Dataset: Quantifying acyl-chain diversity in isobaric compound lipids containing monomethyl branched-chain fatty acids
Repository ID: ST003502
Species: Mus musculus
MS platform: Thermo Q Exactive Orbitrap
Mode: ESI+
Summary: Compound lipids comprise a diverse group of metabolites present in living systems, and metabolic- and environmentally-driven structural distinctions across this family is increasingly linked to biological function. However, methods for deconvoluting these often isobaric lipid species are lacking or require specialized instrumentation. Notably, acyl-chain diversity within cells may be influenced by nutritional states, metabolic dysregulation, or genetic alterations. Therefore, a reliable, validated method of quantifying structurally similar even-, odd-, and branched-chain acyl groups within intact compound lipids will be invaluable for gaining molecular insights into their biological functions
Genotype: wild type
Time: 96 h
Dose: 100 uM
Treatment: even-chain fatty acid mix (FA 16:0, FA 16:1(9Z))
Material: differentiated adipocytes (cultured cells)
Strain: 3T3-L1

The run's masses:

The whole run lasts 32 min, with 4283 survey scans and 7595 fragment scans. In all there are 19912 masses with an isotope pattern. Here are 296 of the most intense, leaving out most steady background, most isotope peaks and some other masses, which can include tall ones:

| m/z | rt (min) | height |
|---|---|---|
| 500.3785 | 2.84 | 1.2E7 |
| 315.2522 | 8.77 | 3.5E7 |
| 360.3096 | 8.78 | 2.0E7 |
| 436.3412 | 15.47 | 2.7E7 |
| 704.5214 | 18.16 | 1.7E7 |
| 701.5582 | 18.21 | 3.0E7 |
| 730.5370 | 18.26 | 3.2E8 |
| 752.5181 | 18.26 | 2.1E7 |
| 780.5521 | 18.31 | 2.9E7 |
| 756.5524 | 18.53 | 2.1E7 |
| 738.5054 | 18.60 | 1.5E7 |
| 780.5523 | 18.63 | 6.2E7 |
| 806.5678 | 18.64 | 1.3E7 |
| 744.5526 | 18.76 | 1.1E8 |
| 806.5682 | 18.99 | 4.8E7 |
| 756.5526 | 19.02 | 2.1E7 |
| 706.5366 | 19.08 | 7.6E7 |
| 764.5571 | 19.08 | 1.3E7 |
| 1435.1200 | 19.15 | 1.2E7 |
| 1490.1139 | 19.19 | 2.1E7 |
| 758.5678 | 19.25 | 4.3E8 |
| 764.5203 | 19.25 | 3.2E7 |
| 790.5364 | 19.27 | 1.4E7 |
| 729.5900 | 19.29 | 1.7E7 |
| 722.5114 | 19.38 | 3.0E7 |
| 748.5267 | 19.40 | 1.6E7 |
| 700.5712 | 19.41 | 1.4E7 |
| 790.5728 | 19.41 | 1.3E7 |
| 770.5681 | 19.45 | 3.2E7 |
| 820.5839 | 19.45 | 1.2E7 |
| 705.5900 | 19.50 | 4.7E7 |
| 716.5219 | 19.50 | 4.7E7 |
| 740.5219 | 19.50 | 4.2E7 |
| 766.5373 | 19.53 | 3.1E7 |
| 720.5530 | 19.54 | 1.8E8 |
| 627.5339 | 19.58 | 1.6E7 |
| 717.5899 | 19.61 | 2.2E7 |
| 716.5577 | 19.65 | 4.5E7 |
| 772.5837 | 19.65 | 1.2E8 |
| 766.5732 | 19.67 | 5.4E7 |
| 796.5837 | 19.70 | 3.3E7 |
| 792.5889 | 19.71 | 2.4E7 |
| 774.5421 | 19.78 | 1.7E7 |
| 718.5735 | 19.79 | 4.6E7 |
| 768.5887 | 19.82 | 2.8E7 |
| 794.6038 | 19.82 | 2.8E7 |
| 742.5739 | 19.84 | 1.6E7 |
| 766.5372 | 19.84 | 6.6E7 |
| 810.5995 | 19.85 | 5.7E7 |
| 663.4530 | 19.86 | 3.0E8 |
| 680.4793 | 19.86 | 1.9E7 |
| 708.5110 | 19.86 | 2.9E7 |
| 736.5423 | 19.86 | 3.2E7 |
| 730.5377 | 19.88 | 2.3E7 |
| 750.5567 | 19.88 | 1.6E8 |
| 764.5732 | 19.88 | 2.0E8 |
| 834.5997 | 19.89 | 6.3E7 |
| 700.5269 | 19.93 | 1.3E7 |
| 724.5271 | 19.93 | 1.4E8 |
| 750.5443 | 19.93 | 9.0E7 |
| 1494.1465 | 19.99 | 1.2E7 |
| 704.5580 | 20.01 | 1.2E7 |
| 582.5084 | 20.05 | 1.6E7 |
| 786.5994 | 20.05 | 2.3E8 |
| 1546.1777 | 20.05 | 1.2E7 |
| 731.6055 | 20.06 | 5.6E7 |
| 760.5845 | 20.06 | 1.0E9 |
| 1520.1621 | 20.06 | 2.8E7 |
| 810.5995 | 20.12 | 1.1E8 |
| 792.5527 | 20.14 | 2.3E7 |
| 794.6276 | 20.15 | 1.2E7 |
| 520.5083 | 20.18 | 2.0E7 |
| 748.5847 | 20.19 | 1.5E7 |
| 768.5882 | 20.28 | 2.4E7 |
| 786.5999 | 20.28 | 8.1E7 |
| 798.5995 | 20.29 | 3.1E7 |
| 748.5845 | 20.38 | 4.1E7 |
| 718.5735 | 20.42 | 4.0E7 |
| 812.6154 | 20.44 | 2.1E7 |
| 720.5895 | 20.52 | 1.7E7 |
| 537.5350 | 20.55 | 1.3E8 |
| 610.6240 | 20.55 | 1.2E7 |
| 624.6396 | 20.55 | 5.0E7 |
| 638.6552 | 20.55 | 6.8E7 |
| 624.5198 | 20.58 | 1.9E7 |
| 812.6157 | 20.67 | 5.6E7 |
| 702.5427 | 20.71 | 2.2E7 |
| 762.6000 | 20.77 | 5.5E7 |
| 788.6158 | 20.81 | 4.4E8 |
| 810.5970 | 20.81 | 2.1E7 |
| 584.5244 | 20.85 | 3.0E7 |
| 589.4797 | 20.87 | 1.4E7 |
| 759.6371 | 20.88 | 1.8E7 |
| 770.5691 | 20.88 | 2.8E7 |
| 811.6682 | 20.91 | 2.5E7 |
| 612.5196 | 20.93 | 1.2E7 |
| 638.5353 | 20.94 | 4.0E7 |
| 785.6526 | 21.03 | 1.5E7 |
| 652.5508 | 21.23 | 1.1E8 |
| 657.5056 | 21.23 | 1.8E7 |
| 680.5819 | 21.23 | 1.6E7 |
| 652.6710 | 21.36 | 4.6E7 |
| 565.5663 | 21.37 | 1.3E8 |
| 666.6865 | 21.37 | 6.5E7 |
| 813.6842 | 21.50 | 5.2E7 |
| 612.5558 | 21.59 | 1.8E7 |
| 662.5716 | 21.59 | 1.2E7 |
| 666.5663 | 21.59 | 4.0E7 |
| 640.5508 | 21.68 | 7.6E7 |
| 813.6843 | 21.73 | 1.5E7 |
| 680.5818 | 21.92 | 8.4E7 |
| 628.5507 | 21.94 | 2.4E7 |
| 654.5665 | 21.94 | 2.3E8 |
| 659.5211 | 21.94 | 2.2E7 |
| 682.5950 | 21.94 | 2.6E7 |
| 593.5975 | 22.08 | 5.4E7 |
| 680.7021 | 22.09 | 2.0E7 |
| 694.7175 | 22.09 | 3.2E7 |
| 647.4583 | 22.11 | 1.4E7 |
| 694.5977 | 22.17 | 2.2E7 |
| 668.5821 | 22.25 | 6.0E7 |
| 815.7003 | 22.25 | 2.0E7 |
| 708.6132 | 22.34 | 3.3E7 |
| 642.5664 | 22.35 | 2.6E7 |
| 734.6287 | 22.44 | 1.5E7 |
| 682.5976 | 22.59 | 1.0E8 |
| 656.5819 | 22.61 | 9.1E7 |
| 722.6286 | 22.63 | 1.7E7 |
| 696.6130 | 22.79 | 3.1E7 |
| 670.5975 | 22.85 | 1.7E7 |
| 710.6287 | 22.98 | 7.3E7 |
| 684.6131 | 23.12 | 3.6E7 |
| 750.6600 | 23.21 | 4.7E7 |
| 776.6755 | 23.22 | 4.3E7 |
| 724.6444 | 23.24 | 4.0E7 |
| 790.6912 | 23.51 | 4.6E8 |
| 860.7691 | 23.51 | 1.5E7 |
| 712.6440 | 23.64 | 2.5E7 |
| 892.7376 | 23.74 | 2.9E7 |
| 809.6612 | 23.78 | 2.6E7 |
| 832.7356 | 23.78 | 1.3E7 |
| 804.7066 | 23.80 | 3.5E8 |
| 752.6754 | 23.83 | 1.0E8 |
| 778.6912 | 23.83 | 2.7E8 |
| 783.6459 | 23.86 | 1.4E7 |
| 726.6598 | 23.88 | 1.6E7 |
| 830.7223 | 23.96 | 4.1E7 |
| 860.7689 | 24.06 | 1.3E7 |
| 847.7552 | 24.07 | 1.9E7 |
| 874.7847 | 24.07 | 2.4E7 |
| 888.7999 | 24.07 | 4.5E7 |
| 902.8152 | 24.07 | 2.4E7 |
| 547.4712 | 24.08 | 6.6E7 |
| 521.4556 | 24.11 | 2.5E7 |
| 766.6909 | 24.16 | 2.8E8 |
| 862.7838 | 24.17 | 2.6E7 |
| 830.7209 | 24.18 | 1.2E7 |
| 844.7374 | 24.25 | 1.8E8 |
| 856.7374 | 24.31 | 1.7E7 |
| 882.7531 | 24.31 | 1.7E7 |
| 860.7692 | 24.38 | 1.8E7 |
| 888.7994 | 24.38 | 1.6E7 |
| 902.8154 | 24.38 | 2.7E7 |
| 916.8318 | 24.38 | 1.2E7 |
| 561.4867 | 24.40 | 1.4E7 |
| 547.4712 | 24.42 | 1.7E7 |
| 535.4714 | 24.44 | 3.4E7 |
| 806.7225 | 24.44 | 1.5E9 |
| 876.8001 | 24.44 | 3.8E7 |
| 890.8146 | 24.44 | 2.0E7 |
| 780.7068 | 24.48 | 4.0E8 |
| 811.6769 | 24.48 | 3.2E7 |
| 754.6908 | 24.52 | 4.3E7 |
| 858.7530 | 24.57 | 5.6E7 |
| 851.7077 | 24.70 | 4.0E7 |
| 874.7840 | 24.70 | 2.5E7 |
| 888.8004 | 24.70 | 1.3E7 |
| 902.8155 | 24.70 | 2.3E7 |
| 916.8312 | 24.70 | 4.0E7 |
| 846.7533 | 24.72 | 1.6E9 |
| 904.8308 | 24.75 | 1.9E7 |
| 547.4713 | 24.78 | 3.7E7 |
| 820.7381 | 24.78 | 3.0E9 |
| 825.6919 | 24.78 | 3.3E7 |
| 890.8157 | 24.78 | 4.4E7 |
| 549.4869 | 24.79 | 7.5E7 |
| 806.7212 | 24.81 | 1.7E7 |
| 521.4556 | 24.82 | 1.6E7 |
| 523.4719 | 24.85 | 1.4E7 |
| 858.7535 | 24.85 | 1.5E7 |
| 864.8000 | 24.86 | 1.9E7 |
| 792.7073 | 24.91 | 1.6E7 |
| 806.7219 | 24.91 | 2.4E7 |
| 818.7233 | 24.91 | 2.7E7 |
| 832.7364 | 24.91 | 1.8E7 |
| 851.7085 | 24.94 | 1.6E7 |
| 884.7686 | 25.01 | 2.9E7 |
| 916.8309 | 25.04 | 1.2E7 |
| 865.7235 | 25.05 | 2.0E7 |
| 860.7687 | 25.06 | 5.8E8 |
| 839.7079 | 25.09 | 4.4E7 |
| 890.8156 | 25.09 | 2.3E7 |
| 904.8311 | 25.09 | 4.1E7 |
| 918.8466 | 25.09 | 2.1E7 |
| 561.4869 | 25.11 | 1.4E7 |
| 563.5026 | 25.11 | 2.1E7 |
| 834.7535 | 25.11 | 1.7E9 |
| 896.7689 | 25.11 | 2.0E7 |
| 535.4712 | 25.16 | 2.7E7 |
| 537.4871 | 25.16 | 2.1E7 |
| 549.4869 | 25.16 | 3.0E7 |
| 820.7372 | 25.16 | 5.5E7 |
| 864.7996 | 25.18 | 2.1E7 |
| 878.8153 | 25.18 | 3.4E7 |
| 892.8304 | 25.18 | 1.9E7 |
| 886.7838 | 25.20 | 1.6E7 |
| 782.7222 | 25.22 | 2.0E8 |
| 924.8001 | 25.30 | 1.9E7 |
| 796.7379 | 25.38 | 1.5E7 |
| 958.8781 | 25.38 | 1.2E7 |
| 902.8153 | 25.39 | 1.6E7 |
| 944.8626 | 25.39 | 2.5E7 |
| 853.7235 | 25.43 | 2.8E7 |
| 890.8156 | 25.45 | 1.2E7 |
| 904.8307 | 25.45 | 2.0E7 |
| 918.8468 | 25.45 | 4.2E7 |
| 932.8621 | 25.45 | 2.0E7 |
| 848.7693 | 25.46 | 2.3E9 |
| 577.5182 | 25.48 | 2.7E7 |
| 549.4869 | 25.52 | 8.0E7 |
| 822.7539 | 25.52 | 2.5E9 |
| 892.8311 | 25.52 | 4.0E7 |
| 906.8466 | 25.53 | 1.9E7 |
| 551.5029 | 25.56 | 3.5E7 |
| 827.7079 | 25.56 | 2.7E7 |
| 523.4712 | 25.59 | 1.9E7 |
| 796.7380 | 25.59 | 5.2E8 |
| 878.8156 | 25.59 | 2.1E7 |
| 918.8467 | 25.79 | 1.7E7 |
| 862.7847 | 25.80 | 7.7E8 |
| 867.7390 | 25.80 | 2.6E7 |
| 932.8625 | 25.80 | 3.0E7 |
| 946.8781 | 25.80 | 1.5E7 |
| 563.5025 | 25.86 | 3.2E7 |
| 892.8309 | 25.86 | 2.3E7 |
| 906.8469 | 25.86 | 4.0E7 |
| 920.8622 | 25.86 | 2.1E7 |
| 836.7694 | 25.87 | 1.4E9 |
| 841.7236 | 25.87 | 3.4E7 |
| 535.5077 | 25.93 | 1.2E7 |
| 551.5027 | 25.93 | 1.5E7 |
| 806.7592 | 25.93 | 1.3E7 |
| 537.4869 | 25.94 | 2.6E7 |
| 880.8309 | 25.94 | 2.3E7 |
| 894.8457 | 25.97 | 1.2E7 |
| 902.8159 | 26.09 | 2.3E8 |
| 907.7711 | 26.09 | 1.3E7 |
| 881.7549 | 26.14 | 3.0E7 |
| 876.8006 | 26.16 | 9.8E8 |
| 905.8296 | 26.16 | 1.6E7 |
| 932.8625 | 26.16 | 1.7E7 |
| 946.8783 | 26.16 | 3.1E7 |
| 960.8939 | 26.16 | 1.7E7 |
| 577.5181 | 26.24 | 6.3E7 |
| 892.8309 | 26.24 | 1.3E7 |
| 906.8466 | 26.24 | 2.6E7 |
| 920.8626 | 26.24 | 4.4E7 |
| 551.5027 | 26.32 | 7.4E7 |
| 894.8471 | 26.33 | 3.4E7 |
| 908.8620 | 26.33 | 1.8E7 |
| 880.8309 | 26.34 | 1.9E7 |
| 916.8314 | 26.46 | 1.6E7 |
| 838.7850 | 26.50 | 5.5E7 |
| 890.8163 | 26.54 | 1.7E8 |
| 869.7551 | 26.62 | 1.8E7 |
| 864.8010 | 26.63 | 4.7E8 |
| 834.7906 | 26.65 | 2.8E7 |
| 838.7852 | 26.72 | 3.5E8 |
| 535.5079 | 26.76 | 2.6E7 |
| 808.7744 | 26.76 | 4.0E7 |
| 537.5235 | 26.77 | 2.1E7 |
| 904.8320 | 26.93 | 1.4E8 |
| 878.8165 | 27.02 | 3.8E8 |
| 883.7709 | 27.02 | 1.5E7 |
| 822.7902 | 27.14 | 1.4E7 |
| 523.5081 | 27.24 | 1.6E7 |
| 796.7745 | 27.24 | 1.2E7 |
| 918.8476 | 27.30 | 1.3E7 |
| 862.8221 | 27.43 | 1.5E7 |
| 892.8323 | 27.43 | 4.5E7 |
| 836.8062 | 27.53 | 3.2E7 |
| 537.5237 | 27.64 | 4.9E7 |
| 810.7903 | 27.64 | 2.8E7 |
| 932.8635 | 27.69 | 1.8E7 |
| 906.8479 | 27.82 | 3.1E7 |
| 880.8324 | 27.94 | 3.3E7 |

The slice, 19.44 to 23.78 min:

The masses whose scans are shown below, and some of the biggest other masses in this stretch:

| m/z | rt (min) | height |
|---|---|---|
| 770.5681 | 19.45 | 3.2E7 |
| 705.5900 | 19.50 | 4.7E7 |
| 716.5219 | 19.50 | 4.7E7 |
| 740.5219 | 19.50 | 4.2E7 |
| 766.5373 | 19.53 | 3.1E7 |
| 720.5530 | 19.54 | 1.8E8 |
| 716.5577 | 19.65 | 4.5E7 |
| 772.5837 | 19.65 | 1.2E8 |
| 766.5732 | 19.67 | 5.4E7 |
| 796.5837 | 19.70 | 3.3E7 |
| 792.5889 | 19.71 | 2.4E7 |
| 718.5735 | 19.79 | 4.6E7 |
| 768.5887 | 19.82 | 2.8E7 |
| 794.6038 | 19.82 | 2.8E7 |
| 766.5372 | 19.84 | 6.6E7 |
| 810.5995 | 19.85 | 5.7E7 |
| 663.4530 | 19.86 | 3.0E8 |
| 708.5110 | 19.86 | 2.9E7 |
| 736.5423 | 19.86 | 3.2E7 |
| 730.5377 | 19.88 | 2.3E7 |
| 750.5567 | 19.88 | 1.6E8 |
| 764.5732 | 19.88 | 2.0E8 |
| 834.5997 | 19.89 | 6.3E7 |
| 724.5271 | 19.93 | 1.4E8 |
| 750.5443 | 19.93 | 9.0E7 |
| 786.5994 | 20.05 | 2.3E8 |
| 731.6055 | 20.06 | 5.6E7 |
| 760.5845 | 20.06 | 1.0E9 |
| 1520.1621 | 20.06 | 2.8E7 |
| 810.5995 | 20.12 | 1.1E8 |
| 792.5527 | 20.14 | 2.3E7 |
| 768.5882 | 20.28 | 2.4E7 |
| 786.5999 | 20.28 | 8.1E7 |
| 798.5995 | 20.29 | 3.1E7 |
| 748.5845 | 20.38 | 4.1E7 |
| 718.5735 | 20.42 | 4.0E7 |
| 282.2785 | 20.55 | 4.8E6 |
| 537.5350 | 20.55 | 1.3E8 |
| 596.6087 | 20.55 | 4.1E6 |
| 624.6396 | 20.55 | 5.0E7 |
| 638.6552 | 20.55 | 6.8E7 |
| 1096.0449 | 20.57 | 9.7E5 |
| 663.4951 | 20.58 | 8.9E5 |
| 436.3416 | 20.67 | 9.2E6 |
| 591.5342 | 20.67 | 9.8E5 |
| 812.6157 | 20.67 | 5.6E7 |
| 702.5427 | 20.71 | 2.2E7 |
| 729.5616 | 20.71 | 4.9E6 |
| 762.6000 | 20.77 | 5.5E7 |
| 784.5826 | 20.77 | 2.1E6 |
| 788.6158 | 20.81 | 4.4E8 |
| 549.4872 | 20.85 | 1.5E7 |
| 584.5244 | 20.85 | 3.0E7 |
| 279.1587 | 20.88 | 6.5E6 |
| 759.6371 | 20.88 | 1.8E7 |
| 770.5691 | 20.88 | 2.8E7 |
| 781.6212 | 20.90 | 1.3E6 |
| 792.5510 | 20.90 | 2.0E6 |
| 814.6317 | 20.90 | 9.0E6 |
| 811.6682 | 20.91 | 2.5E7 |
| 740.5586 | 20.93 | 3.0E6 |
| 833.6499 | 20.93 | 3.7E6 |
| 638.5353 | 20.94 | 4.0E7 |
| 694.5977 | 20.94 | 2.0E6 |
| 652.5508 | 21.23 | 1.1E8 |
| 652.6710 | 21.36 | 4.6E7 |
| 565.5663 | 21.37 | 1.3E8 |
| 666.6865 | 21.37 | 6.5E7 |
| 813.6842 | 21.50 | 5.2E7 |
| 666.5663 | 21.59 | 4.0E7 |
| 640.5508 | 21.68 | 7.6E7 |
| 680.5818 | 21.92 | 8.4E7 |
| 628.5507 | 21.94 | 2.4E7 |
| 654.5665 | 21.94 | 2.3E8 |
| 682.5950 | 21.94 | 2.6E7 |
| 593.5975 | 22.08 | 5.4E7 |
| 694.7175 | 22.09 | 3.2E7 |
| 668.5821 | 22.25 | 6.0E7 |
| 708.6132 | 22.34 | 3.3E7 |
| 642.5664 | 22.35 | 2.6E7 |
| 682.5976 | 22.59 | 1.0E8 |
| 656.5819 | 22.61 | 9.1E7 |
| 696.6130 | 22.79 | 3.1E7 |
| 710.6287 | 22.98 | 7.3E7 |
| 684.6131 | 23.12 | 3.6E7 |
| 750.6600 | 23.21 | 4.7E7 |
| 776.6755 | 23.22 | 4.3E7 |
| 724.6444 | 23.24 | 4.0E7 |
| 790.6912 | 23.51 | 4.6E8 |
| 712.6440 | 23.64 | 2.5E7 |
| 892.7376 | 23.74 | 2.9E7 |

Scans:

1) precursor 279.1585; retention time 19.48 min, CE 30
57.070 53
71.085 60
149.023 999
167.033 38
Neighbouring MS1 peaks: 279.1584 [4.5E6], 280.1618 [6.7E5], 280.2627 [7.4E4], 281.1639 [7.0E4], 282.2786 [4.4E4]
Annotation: Tentatively MEHP, CCCCC(CC)COC(=O)c1ccccc1C(=O)O (C16H22O4, [M+H]+). Estimated probability 0.67.
Possible structures for C16H22O4 [M+H]+ (probability):
MEHP, CCCCC(CC)COC(=O)c1ccccc1C(=O)O: 67%
Octyl hydrogen phthalate, CCCCCCCCOC(=O)c1ccccc1C(=O)O: 4%
not listed: 29%
Annotated peaks:
149.023 C8H5O3+
71.085 C5H11+
57.070 C4H9+

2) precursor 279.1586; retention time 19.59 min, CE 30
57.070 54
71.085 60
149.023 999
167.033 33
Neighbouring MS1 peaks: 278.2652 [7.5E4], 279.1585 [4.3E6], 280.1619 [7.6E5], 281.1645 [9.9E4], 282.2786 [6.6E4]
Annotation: Tentatively MEHP, CCCCC(CC)COC(=O)c1ccccc1C(=O)O (C16H22O4, [M+H]+). Estimated probability 0.66. Class: Benzene and substituted derivatives.
Possible structures for C16H22O4 [M+H]+ (probability):
MEHP, CCCCC(CC)COC(=O)c1ccccc1C(=O)O: 66%
Octyl hydrogen phthalate, CCCCCCCCOC(=O)c1ccccc1C(=O)O: 4%
not listed: 30%
Annotated peaks:
149.023 C8H5O3+
71.085 C5H11+
57.070 C4H9+

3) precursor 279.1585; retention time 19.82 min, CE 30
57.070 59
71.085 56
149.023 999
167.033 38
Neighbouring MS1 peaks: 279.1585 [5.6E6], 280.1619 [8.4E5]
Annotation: Tentatively MEHP, CCCCC(CC)COC(=O)c1ccccc1C(=O)O (C16H22O4, [M+H]+). Estimated probability 0.66.
Possible structures for C16H22O4 [M+H]+ (probability):
MEHP, CCCCC(CC)COC(=O)c1ccccc1C(=O)O: 66%
Octyl hydrogen phthalate, CCCCCCCCOC(=O)c1ccccc1C(=O)O: 4%
not listed: 30%
Annotated peaks:
149.023 C8H5O3+
71.085 C5H11+
57.070 C4H9+

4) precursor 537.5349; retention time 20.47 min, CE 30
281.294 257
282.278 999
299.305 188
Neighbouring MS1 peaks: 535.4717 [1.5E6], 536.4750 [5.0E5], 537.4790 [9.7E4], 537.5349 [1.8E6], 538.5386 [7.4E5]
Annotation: Tentatively N-[2-(hexadecanoylamino)ethyl]hexadecanamide, CCCCCCCCCCCCCCCC(=O)NCCNC(=O)CCCCCCCCCCCCCCC or a related isomer (C34H68N2O2, [M+H]+). Estimated probability 0.58.
Annotated peaks:
299.305 C18H39N2O+
282.278 C18H36NO+
281.294 C18H37N2+

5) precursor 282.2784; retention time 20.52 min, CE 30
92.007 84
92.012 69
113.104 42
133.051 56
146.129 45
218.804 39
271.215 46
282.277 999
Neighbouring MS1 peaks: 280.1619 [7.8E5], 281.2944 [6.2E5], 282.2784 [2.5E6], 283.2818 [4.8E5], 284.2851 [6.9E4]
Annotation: Comes out with scan 4, whose fragments include this mass, so it may be a piece formed before the scan. From this scan alone: Ion formula probably C18H36NO+. This scan alone may not settle the call.

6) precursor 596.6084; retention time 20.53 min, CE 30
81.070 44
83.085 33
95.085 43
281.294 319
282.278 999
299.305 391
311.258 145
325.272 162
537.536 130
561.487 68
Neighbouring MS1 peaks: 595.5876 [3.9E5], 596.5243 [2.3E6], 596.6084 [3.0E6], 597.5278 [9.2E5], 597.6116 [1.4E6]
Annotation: Candidate ion formulas, none certain: C37H78N3O2+, score 0.16.

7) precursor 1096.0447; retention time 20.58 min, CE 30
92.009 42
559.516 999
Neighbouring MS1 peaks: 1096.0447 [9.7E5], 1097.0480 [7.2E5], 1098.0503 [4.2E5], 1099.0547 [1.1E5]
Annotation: Comes out with scan 4, and the two masses fit one molecule, C34H68N2O2, as [M+H]+ there and [2M+Na]+ here. The ion is then C68H136N4NaO4+.

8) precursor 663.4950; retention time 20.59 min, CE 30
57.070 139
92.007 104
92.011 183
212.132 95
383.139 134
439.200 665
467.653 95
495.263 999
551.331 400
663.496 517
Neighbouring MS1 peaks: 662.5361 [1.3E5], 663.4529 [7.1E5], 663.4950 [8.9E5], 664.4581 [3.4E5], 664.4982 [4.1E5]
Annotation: The ion is C41H68NaO5+. This ion alone may not settle the call. Much of the strong signal is not assigned to this ion.

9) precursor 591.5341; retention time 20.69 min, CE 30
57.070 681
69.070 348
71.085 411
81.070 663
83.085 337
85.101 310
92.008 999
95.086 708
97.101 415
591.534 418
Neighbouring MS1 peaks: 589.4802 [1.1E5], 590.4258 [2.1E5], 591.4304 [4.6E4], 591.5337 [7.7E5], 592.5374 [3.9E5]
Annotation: Small ions: 97.101 C7H13+, 95.086 C7H11+, 85.101 C6H13+, 83.085 C6H11+, 81.070 C6H9+, 71.085 C5H11+, 69.070 C5H9+, 57.070 C4H9+.

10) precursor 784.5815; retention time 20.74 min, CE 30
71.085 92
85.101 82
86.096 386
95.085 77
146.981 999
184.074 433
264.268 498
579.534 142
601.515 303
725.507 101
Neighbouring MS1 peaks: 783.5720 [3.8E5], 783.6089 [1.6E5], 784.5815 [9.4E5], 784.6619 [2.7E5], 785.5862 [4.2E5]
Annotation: The ion is C42H84NNaO8P+. Estimated probability 0.95.
Annotated peaks:
725.507 C39H75NaO8P+ (loss of C3H9N)
601.515 C37H70NaO4+
579.534 C37H71O4+
264.268 C18H34N+
146.981 C2H5NaO4P+
95.085 C7H11+
86.096 C5H12N+
85.101 C6H13+
71.085 C5H11+

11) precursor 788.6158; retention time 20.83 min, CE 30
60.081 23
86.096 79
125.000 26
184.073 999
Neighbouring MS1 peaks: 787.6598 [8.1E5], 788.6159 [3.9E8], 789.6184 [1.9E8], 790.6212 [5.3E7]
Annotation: Level 3: PC 36:1 | C44H86NO8P | [M+H]+.
Annotated peaks:
184.073 C5H15NO4P+
86.096 C5H12N+

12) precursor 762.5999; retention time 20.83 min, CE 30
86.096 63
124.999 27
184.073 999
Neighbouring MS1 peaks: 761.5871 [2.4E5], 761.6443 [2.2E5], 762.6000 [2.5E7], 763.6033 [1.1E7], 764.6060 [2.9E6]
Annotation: [M+H]+ of PC 34:0, C42H84NO8P. Estimated probability 0.94.
Annotated peaks:
184.073 C5H15NO4P+
86.096 C5H12N+

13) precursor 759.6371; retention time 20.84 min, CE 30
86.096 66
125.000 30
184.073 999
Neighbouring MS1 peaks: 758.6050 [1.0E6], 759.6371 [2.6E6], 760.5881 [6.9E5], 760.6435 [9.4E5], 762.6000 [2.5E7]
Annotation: [M+H]+ of SM 38:1;O2, C43H87N2O6P (rule-based lipid annotation). Sum composition; the individual chains are not resolved.
Annotated peaks:
184.073 C5H15NO4P+
86.096 C5H12N+

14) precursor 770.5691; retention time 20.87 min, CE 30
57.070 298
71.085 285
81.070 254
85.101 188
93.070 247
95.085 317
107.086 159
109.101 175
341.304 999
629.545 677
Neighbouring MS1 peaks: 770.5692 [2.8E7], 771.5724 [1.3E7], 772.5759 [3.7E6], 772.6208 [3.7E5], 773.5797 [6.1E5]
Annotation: [M+H]+ of PE 38:3, C43H80NO8P (rule-based lipid annotation).
Annotated peaks:
341.304 C21H41O3+
109.101 C8H13+
107.086 C8H11+
95.085 C7H11+
93.070 C7H9+
85.101 C6H13+
81.070 C6H9+
71.085 C5H11+
57.070 C4H9+

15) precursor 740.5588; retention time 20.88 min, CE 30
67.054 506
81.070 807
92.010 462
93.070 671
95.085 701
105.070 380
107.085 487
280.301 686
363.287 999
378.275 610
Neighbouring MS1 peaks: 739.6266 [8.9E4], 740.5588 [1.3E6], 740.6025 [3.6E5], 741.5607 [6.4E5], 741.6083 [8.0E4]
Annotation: The ion is C42H79NO7P+. Estimated probability 0.93.
Annotated peaks:
378.275 C19H41NO4P+
363.287 C23H39O3+
107.085 C8H11+
105.070 C8H9+
95.085 C7H11+
93.070 C7H9+
81.070 C6H9+
67.054 C5H7+

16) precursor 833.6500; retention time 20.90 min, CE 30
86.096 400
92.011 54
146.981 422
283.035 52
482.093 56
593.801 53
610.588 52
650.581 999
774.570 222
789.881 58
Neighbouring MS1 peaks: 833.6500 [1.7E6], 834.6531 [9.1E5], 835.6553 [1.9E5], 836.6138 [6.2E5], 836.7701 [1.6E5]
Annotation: Ion C47H91N2NaO6P+, likely [M+Na]+ of C47H91N2O6P; structure open. Estimated probability 0.94. Class: Sphingolipids.
Annotated peaks:
146.981 C2H5NaO4P+
92.011 C3H3NNaO+
86.096 C5H12N+

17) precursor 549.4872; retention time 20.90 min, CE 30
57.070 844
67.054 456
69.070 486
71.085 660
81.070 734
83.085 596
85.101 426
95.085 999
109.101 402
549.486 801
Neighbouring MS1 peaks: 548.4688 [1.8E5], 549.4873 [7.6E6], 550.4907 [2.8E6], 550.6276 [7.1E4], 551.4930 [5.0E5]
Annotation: The ion is C35H65O4+. Estimated probability 1.00.
Annotated peaks:
549.486 C35H65O4+ (precursor)
109.101 C8H13+
95.085 C7H11+
85.101 C6H13+
83.085 C6H11+
81.070 C6H9+
71.085 C5H11+
69.070 C5H9+
67.054 C5H7+
57.070 C4H9+

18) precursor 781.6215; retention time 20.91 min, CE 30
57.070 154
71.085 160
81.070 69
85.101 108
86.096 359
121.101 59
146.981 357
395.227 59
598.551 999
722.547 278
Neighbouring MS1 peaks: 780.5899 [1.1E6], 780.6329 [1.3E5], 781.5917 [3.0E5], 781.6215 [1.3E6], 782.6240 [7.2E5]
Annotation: Elutes with scan 13, and the two masses fit one molecule, C43H87N2O6P, as [M+H]+ there and [M+Na]+ here. That would make the ion C43H87N2NaO6P+.
Annotated peaks:
598.551 C38H73NNaO2+
395.227 C15H37N2NaO6P+
146.981 C2H5NaO4P+
121.101 C9H13+
86.096 C5H12N+
85.101 C6H13+
81.070 C6H9+
71.085 C5H11+
57.070 C4H9+

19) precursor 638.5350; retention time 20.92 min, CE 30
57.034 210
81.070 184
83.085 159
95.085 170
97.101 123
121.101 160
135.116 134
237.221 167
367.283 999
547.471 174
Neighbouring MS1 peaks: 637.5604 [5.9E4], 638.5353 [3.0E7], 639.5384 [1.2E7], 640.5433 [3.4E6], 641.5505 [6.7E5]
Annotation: Ion formula probably C38H72NO6+.
Annotated peaks:
547.471 C35H63O4+ (loss of C3H9NO2)
367.283 C22H39O4+
237.221 C16H29O+
135.116 C10H15+
121.101 C9H13+
97.101 C7H13+
95.085 C7H11+
83.085 C6H11+
81.070 C6H9+
57.034 C3H5O+

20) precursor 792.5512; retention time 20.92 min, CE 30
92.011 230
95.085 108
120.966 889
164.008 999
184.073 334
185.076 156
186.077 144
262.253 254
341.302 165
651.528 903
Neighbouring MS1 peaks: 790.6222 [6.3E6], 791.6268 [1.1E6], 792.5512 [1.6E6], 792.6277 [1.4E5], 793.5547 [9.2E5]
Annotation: The ion is C43H80NNaO8P+. Estimated probability 0.91. Class: Glycerophospholipids.
Annotated peaks:
262.253 C18H32N+
164.008 C2H8NNaO4P+
95.085 C7H11+
92.011 C3H3NNaO+

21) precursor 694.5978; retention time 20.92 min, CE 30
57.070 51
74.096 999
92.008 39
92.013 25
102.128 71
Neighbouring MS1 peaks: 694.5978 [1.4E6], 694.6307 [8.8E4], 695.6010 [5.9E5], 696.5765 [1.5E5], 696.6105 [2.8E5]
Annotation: Level 4: C42H80NO6+.
Annotated peaks:
57.070 C4H9+

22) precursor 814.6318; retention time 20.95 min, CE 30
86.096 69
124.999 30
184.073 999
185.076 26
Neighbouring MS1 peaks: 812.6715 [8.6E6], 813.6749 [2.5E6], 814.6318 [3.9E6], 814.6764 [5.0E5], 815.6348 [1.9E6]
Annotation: Lipid: PC 38:2 (C46H88NO8P, [M+H]+). Only the total of carbons and double bonds is known.
Annotated peaks:
184.073 C5H15NO4P+
86.096 C5H12N+

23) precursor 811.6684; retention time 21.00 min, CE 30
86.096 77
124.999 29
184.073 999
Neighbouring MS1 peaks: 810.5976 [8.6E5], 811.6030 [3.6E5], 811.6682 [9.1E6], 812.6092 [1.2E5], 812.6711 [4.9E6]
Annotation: Elutes with scan 16, and the two masses fit one molecule, C47H91N2O6P, as [M+Na]+ there and [M+H]+ here. Level 3: SM 42:3;O2 | C47H91N2O6P | [M+H]+.
Annotated peaks:
184.073 C5H15NO4P+
86.096 C5H12N+

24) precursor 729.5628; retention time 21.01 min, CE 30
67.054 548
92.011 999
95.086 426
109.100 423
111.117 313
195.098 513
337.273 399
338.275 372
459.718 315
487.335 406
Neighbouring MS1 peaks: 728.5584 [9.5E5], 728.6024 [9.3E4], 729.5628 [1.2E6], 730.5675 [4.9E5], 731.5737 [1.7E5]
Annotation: Ion formula probably C41H79NO7P+. What was isolated is the M+1 isotope of that ion. Estimated probability 0.79.

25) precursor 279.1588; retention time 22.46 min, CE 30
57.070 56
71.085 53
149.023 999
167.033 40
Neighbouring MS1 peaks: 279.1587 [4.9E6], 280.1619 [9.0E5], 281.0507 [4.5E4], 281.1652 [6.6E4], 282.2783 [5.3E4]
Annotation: Tentatively MEHP, CCCCC(CC)COC(=O)c1ccccc1C(=O)O (C16H22O4, [M+H]+). Estimated probability 0.67.
Possible structures for C16H22O4 [M+H]+ (probability):
MEHP, CCCCC(CC)COC(=O)c1ccccc1C(=O)O: 67%
Octyl hydrogen phthalate, CCCCCCCCOC(=O)c1ccccc1C(=O)O: 4%
not listed: 29%
Annotated peaks:
149.023 C8H5O3+
71.085 C5H11+
57.070 C4H9+

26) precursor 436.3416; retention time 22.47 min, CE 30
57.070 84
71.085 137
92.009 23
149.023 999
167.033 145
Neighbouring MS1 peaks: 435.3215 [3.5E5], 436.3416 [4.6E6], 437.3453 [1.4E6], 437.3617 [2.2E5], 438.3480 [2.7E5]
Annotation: Ion C26H46NO4+, likely [M+NH4]+ of C26H42O4; structure open. Estimated probability 0.93. Class: Benzene and substituted derivatives.
Possible structures for C26H42O4 [M+NH4]+ (probability):
Dinonyl phthalate, CCCCCCCCCOC(=O)c1ccccc1C(=O)OCCCCCCCCC: 11%
Octyl decyl phthalate, CCCCCCCCCCOC(=O)c1ccccc1C(=O)OCCCCCCCC: 5%
1-O-heptyl 2-O-undecyl benzene-1,2-dicarboxylate, CCCCCCCCCCCOC(=O)c1ccccc1C(=O)OCCCCCCC: 4%
bis(2-ethylheptyl) benzene-1,2-dicarboxylate, CCCCCC(CC)COC(=O)c1ccccc1C(=O)OCC(CC)CCCCC: 3%
not listed: 77%
Annotated peaks:
167.033 C8H7O4+
149.023 C8H5O3+
71.085 C5H11+
57.070 C4H9+

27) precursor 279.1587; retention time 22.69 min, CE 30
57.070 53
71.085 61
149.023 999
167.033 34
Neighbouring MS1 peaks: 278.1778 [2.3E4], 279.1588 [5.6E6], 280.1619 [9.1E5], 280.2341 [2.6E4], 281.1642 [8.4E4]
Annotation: Tentatively MEHP, CCCCC(CC)COC(=O)c1ccccc1C(=O)O (C16H22O4, [M+H]+). Estimated probability 0.66.
Possible structures for C16H22O4 [M+H]+ (probability):
MEHP, CCCCC(CC)COC(=O)c1ccccc1C(=O)O: 66%
Octyl hydrogen phthalate, CCCCCCCCOC(=O)c1ccccc1C(=O)O: 4%
not listed: 30%
Annotated peaks:
149.023 C8H5O3+
71.085 C5H11+
57.070 C4H9+

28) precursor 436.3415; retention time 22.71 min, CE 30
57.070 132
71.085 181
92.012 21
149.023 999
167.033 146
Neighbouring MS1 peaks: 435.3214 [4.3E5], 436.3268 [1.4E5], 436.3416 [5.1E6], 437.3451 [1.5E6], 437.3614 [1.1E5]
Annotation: Ion C26H46NO4+, likely [M+NH4]+ of C26H42O4; structure open. Estimated probability 0.93. Class: Benzene and substituted derivatives.
Possible structures for C26H42O4 [M+NH4]+ (probability):
Dinonyl phthalate, CCCCCCCCCOC(=O)c1ccccc1C(=O)OCCCCCCCCC: 11%
Octyl decyl phthalate, CCCCCCCCCCOC(=O)c1ccccc1C(=O)OCCCCCCCC: 5%
1-O-heptyl 2-O-undecyl benzene-1,2-dicarboxylate, CCCCCCCCCCCOC(=O)c1ccccc1C(=O)OCCCCCCC: 4%
bis(2-ethylheptyl) benzene-1,2-dicarboxylate, CCCCCC(CC)COC(=O)c1ccccc1C(=O)OCC(CC)CCCCC: 3%
not listed: 77%
Annotated peaks:
167.033 C8H7O4+
149.023 C8H5O3+
71.085 C5H11+
57.070 C4H9+

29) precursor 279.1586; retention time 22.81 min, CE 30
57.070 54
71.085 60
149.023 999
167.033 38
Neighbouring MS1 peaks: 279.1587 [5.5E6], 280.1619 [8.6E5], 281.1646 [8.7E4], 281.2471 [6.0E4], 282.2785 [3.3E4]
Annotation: Tentatively MEHP, CCCCC(CC)COC(=O)c1ccccc1C(=O)O (C16H22O4, [M+H]+). Estimated probability 0.66.
Possible structures for C16H22O4 [M+H]+ (probability):
MEHP, CCCCC(CC)COC(=O)c1ccccc1C(=O)O: 66%
Octyl hydrogen phthalate, CCCCCCCCOC(=O)c1ccccc1C(=O)O: 4%
not listed: 30%
Annotated peaks:
149.023 C8H5O3+
71.085 C5H11+
57.070 C4H9+

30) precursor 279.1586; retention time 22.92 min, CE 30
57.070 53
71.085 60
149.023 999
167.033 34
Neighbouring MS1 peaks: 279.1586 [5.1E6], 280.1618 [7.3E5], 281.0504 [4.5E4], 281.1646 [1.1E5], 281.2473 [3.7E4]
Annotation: Tentatively MEHP, CCCCC(CC)COC(=O)c1ccccc1C(=O)O (C16H22O4, [M+H]+). Estimated probability 0.66.
Possible structures for C16H22O4 [M+H]+ (probability):
MEHP, CCCCC(CC)COC(=O)c1ccccc1C(=O)O: 66%
Octyl hydrogen phthalate, CCCCCCCCOC(=O)c1ccccc1C(=O)O: 4%
not listed: 30%
Annotated peaks:
149.023 C8H5O3+
71.085 C5H11+
57.070 C4H9+

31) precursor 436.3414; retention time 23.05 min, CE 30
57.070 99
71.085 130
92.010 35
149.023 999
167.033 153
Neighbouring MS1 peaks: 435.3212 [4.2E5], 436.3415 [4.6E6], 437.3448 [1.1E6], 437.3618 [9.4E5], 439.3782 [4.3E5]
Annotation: Ion C26H46NO4+, likely [M+NH4]+ of C26H42O4; structure open. Estimated probability 0.93.
Possible structures for C26H42O4 [M+NH4]+ (probability):
Dinonyl phthalate, CCCCCCCCCOC(=O)c1ccccc1C(=O)OCCCCCCCCC: 11%
Octyl decyl phthalate, CCCCCCCCCCOC(=O)c1ccccc1C(=O)OCCCCCCCC: 5%
1-O-heptyl 2-O-undecyl benzene-1,2-dicarboxylate, CCCCCCCCCCCOC(=O)c1ccccc1C(=O)OCCCCCCC: 4%
bis(2-ethylheptyl) benzene-1,2-dicarboxylate, CCCCCC(CC)COC(=O)c1ccccc1C(=O)OCC(CC)CCCCC: 3%
not listed: 77%
Annotated peaks:
167.033 C8H7O4+
149.023 C8H5O3+
71.085 C5H11+
57.070 C4H9+

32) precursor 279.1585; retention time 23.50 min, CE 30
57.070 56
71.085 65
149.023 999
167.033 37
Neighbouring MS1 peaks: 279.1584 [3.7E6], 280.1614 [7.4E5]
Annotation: Tentatively MEHP, CCCCC(CC)COC(=O)c1ccccc1C(=O)O (C16H22O4, [M+H]+). Estimated probability 0.66. Class: Benzene and substituted derivatives.
Possible structures for C16H22O4 [M+H]+ (probability):
MEHP, CCCCC(CC)COC(=O)c1ccccc1C(=O)O: 66%
Octyl hydrogen phthalate, CCCCCCCCOC(=O)c1ccccc1C(=O)O: 4%
not listed: 30%
Annotated peaks:
149.023 C8H5O3+
71.085 C5H11+
57.070 C4H9+

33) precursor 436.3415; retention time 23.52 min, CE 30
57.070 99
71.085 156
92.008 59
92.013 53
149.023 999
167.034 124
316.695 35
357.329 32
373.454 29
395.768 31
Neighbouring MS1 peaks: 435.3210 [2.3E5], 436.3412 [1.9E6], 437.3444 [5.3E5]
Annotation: Ion C26H46NO4+, likely [M+NH4]+ of C26H42O4; structure open. Estimated probability 0.91.
Possible structures for C26H42O4 [M+NH4]+ (probability):
Dinonyl phthalate, CCCCCCCCCOC(=O)c1ccccc1C(=O)OCCCCCCCCC: 11%
Octyl decyl phthalate, CCCCCCCCCCOC(=O)c1ccccc1C(=O)OCCCCCCCC: 5%
1-O-heptyl 2-O-undecyl benzene-1,2-dicarboxylate, CCCCCCCCCCCOC(=O)c1ccccc1C(=O)OCCCCCCC: 4%
bis(2-ethylheptyl) benzene-1,2-dicarboxylate, CCCCCC(CC)COC(=O)c1ccccc1C(=O)OCC(CC)CCCCC: 3%
not listed: 77%
Annotated peaks:
167.034 C8H7O4+
149.023 C8H5O3+
71.085 C5H11+
57.070 C4H9+

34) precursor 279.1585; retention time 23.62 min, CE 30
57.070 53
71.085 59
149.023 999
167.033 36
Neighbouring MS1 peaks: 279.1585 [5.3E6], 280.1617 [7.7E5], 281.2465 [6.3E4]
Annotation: Tentatively MEHP, CCCCC(CC)COC(=O)c1ccccc1C(=O)O (C16H22O4, [M+H]+). Estimated probability 0.66.
Possible structures for C16H22O4 [M+H]+ (probability):
MEHP, CCCCC(CC)COC(=O)c1ccccc1C(=O)O: 66%
Octyl hydrogen phthalate, CCCCCCCCOC(=O)c1ccccc1C(=O)O: 4%
not listed: 30%
Annotated peaks:
149.023 C8H5O3+
71.085 C5H11+
57.070 C4H9+

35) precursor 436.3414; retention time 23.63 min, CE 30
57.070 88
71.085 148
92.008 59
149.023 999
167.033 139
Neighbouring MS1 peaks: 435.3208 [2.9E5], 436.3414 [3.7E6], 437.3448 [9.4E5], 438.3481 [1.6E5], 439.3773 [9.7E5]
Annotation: Ion C26H46NO4+, likely [M+NH4]+ of C26H42O4; structure open. Estimated probability 0.92.
Possible structures for C26H42O4 [M+NH4]+ (probability):
Dinonyl phthalate, CCCCCCCCCOC(=O)c1ccccc1C(=O)OCCCCCCCCC: 11%
Octyl decyl phthalate, CCCCCCCCCCOC(=O)c1ccccc1C(=O)OCCCCCCCC: 5%
1-O-heptyl 2-O-undecyl benzene-1,2-dicarboxylate, CCCCCCCCCCCOC(=O)c1ccccc1C(=O)OCCCCCCC: 4%
bis(2-ethylheptyl) benzene-1,2-dicarboxylate, CCCCCC(CC)COC(=O)c1ccccc1C(=O)OCC(CC)CCCCC: 3%
not listed: 77%
Annotated peaks:
167.033 C8H7O4+
149.023 C8H5O3+
71.085 C5H11+
57.070 C4H9+

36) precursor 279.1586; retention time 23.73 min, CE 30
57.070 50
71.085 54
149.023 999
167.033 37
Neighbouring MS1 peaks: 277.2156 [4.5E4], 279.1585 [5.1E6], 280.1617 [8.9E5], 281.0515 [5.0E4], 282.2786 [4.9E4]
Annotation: Tentatively MEHP, CCCCC(CC)COC(=O)c1ccccc1C(=O)O (C16H22O4, [M+H]+). Estimated probability 0.66.
Possible structures for C16H22O4 [M+H]+ (probability):
MEHP, CCCCC(CC)COC(=O)c1ccccc1C(=O)O: 66%
Octyl hydrogen phthalate, CCCCCCCCOC(=O)c1ccccc1C(=O)O: 4%
not listed: 30%
Annotated peaks:
149.023 C8H5O3+
71.085 C5H11+
57.070 C4H9+

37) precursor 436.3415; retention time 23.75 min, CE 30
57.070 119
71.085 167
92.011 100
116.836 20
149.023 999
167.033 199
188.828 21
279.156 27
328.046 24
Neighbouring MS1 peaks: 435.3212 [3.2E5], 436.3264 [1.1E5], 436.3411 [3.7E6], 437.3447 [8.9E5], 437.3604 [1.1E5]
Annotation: Ion C26H46NO4+, likely [M+NH4]+ of C26H42O4; structure open. Estimated probability 0.92. Class: Benzene and substituted derivatives.
Possible structures for C26H42O4 [M+NH4]+ (probability):
Dinonyl phthalate, CCCCCCCCCOC(=O)c1ccccc1C(=O)OCCCCCCCCC: 11%
Octyl decyl phthalate, CCCCCCCCCCOC(=O)c1ccccc1C(=O)OCCCCCCCC: 5%
1-O-heptyl 2-O-undecyl benzene-1,2-dicarboxylate, CCCCCCCCCCCOC(=O)c1ccccc1C(=O)OCCCCCCC: 4%
bis(2-ethylheptyl) benzene-1,2-dicarboxylate, CCCCCC(CC)COC(=O)c1ccccc1C(=O)OCC(CC)CCCCC: 3%
not listed: 77%
Annotated peaks:
167.033 C8H7O4+
149.023 C8H5O3+
71.085 C5H11+
57.070 C4H9+

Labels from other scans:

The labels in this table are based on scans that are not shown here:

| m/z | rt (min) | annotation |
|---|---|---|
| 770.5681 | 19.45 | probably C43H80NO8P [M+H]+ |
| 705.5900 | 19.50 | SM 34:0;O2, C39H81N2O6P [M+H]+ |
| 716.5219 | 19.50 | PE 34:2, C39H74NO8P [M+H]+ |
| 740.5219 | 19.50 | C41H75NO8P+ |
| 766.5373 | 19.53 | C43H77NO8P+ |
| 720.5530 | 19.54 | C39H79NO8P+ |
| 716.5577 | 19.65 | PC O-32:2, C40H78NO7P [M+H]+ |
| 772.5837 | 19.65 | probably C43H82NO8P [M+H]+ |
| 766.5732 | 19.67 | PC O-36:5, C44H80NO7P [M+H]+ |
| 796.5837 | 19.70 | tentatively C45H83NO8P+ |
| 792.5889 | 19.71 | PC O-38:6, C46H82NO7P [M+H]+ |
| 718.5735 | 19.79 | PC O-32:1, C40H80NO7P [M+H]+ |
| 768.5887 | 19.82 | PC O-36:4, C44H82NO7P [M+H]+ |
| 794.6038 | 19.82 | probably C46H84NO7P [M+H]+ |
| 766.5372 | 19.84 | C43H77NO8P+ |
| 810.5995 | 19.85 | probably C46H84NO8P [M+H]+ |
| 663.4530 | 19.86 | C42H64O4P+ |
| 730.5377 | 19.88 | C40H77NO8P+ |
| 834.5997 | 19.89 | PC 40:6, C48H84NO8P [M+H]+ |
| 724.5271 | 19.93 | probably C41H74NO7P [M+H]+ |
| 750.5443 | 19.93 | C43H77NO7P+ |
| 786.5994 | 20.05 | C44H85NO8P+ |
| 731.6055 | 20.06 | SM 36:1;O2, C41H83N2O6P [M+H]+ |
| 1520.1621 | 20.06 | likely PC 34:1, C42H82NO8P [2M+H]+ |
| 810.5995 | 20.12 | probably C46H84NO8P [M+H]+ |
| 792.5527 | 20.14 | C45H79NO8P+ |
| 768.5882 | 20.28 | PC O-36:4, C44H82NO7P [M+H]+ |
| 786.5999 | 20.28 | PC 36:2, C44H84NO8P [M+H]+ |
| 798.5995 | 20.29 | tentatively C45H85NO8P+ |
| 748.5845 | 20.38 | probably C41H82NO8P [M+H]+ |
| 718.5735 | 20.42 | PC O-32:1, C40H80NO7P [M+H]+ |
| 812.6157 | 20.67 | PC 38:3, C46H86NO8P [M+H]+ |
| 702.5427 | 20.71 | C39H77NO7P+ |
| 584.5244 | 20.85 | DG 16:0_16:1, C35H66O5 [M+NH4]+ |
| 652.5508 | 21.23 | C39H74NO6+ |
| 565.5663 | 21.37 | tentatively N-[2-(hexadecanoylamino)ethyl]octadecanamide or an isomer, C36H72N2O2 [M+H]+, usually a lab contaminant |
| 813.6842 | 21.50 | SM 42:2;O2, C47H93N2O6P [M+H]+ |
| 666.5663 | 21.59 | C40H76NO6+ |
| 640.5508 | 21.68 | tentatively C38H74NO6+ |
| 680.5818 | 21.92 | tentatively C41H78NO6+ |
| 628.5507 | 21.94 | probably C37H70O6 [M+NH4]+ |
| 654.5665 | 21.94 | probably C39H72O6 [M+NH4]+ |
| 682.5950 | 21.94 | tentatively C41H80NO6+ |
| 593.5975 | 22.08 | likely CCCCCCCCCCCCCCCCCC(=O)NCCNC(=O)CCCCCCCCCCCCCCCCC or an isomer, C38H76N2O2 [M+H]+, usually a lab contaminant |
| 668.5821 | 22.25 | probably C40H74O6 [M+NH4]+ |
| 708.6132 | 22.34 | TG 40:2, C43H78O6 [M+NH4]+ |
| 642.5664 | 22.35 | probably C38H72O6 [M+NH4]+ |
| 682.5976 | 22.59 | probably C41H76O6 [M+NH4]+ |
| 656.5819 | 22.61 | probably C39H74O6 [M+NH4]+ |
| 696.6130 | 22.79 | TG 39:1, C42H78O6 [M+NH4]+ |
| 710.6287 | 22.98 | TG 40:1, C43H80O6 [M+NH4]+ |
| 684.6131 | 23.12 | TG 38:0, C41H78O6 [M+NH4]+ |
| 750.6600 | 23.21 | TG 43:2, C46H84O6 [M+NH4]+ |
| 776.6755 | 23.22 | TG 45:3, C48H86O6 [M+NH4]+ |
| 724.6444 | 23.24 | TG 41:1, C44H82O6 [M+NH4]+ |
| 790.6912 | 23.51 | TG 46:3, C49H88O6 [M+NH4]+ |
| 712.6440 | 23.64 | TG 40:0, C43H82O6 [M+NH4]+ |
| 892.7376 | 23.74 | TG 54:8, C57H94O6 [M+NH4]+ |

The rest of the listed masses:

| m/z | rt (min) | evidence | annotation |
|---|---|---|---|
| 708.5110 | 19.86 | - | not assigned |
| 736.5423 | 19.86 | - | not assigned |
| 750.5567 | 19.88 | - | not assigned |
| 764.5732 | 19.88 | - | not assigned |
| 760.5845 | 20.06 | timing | probably [M+H]+ of the molecule that gives 1520.1621 (likely PC 34:1) |
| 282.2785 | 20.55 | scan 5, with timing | C18H36NO+, probably an in-source fragment of the molecule that gives 537.5350 (tentatively N-[2-(hexadecanoylamino)ethyl]hexadecanamide or an isomer), usually a lab contaminant |
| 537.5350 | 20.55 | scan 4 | tentatively N-[2-(hexadecanoylamino)ethyl]hexadecanamide or an isomer, C34H68N2O2 [M+H]+, usually a lab contaminant |
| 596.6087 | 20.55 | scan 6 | not assigned |
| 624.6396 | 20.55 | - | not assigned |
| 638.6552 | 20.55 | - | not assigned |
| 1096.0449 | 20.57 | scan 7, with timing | probably [2M+Na]+ of the molecule that gives 537.5350 (tentatively N-[2-(hexadecanoylamino)ethyl]hexadecanamide or an isomer), usually a lab contaminant |
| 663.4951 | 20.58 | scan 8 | probably C41H68NaO5+ (the spectrum may be mixed) |
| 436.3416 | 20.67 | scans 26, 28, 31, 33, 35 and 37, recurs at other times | probably C26H42O4 [M+NH4]+ (perhaps background, or a peak's tail) |
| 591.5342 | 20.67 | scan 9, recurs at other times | not assigned (perhaps background, or a peak's tail) |
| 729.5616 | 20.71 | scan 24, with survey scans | probably an isotope peak of 728.5583 |
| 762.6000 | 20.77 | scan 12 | PC 34:0, C42H84NO8P [M+H]+ |
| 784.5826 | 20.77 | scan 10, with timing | probably [M+Na]+ of the molecule that gives 762.6000 (PC 34:0) |
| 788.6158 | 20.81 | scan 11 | PC 36:1, C44H86NO8P [M+H]+ |
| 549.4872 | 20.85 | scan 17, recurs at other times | C35H65O4+ (perhaps background, or a peak's tail) |
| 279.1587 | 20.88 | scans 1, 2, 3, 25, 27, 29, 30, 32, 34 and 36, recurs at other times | tentatively MEHP, C16H22O4 [M+H]+, usually a lab contaminant (perhaps background, or a peak's tail) |
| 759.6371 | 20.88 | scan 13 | SM 38:1;O2, C43H87N2O6P [M+H]+ |
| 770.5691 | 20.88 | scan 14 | PE 38:3, C43H80NO8P [M+H]+ |
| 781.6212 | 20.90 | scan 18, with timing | probably [M+Na]+ of the molecule that gives 759.6371 (SM 38:1;O2) |
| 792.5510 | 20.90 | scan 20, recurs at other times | C43H80NNaO8P+ (perhaps background, or a peak's tail) |
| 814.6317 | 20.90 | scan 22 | PC 38:2, C46H88NO8P [M+H]+ |
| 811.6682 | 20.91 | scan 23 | SM 42:3;O2, C47H91N2O6P [M+H]+ |
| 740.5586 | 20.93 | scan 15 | C42H79NO7P+ |
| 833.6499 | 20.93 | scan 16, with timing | probably [M+Na]+ of the molecule that gives 811.6682 (SM 42:3;O2) |
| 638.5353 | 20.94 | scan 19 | tentatively C38H72NO6+ |
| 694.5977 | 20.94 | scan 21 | C42H80NO6+ |
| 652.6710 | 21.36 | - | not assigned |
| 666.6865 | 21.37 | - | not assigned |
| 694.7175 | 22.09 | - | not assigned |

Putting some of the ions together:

- At 20.06 min, 2 masses probably come from one molecule, likely PC 34:1 (C42H82NO8P): 1520.1621 [2M+H]+ and 760.5845 [M+H]+.
- At 20.55 min, 3 masses probably come from one molecule, tentatively N-[2-(hexadecanoylamino)ethyl]hexadecanamide or an isomer (C34H68N2O2), usually a lab contaminant: 537.5350 [M+H]+, 1096.0449 [2M+Na]+ and 282.2785 fragment.
- At 20.77 min, 2 masses probably come from one molecule, PC 34:0 (C42H84NO8P): 762.6000 [M+H]+ and 784.5826 [M+Na]+.
- At 20.88 min, 2 masses probably come from one molecule, SM 38:1;O2 (C43H87N2O6P): 759.6371 [M+H]+ and 781.6212 [M+Na]+.
- At 20.91 min, 2 masses probably come from one molecule, SM 42:3;O2 (C47H91N2O6P): 811.6682 [M+H]+ and 833.6499 [M+Na]+.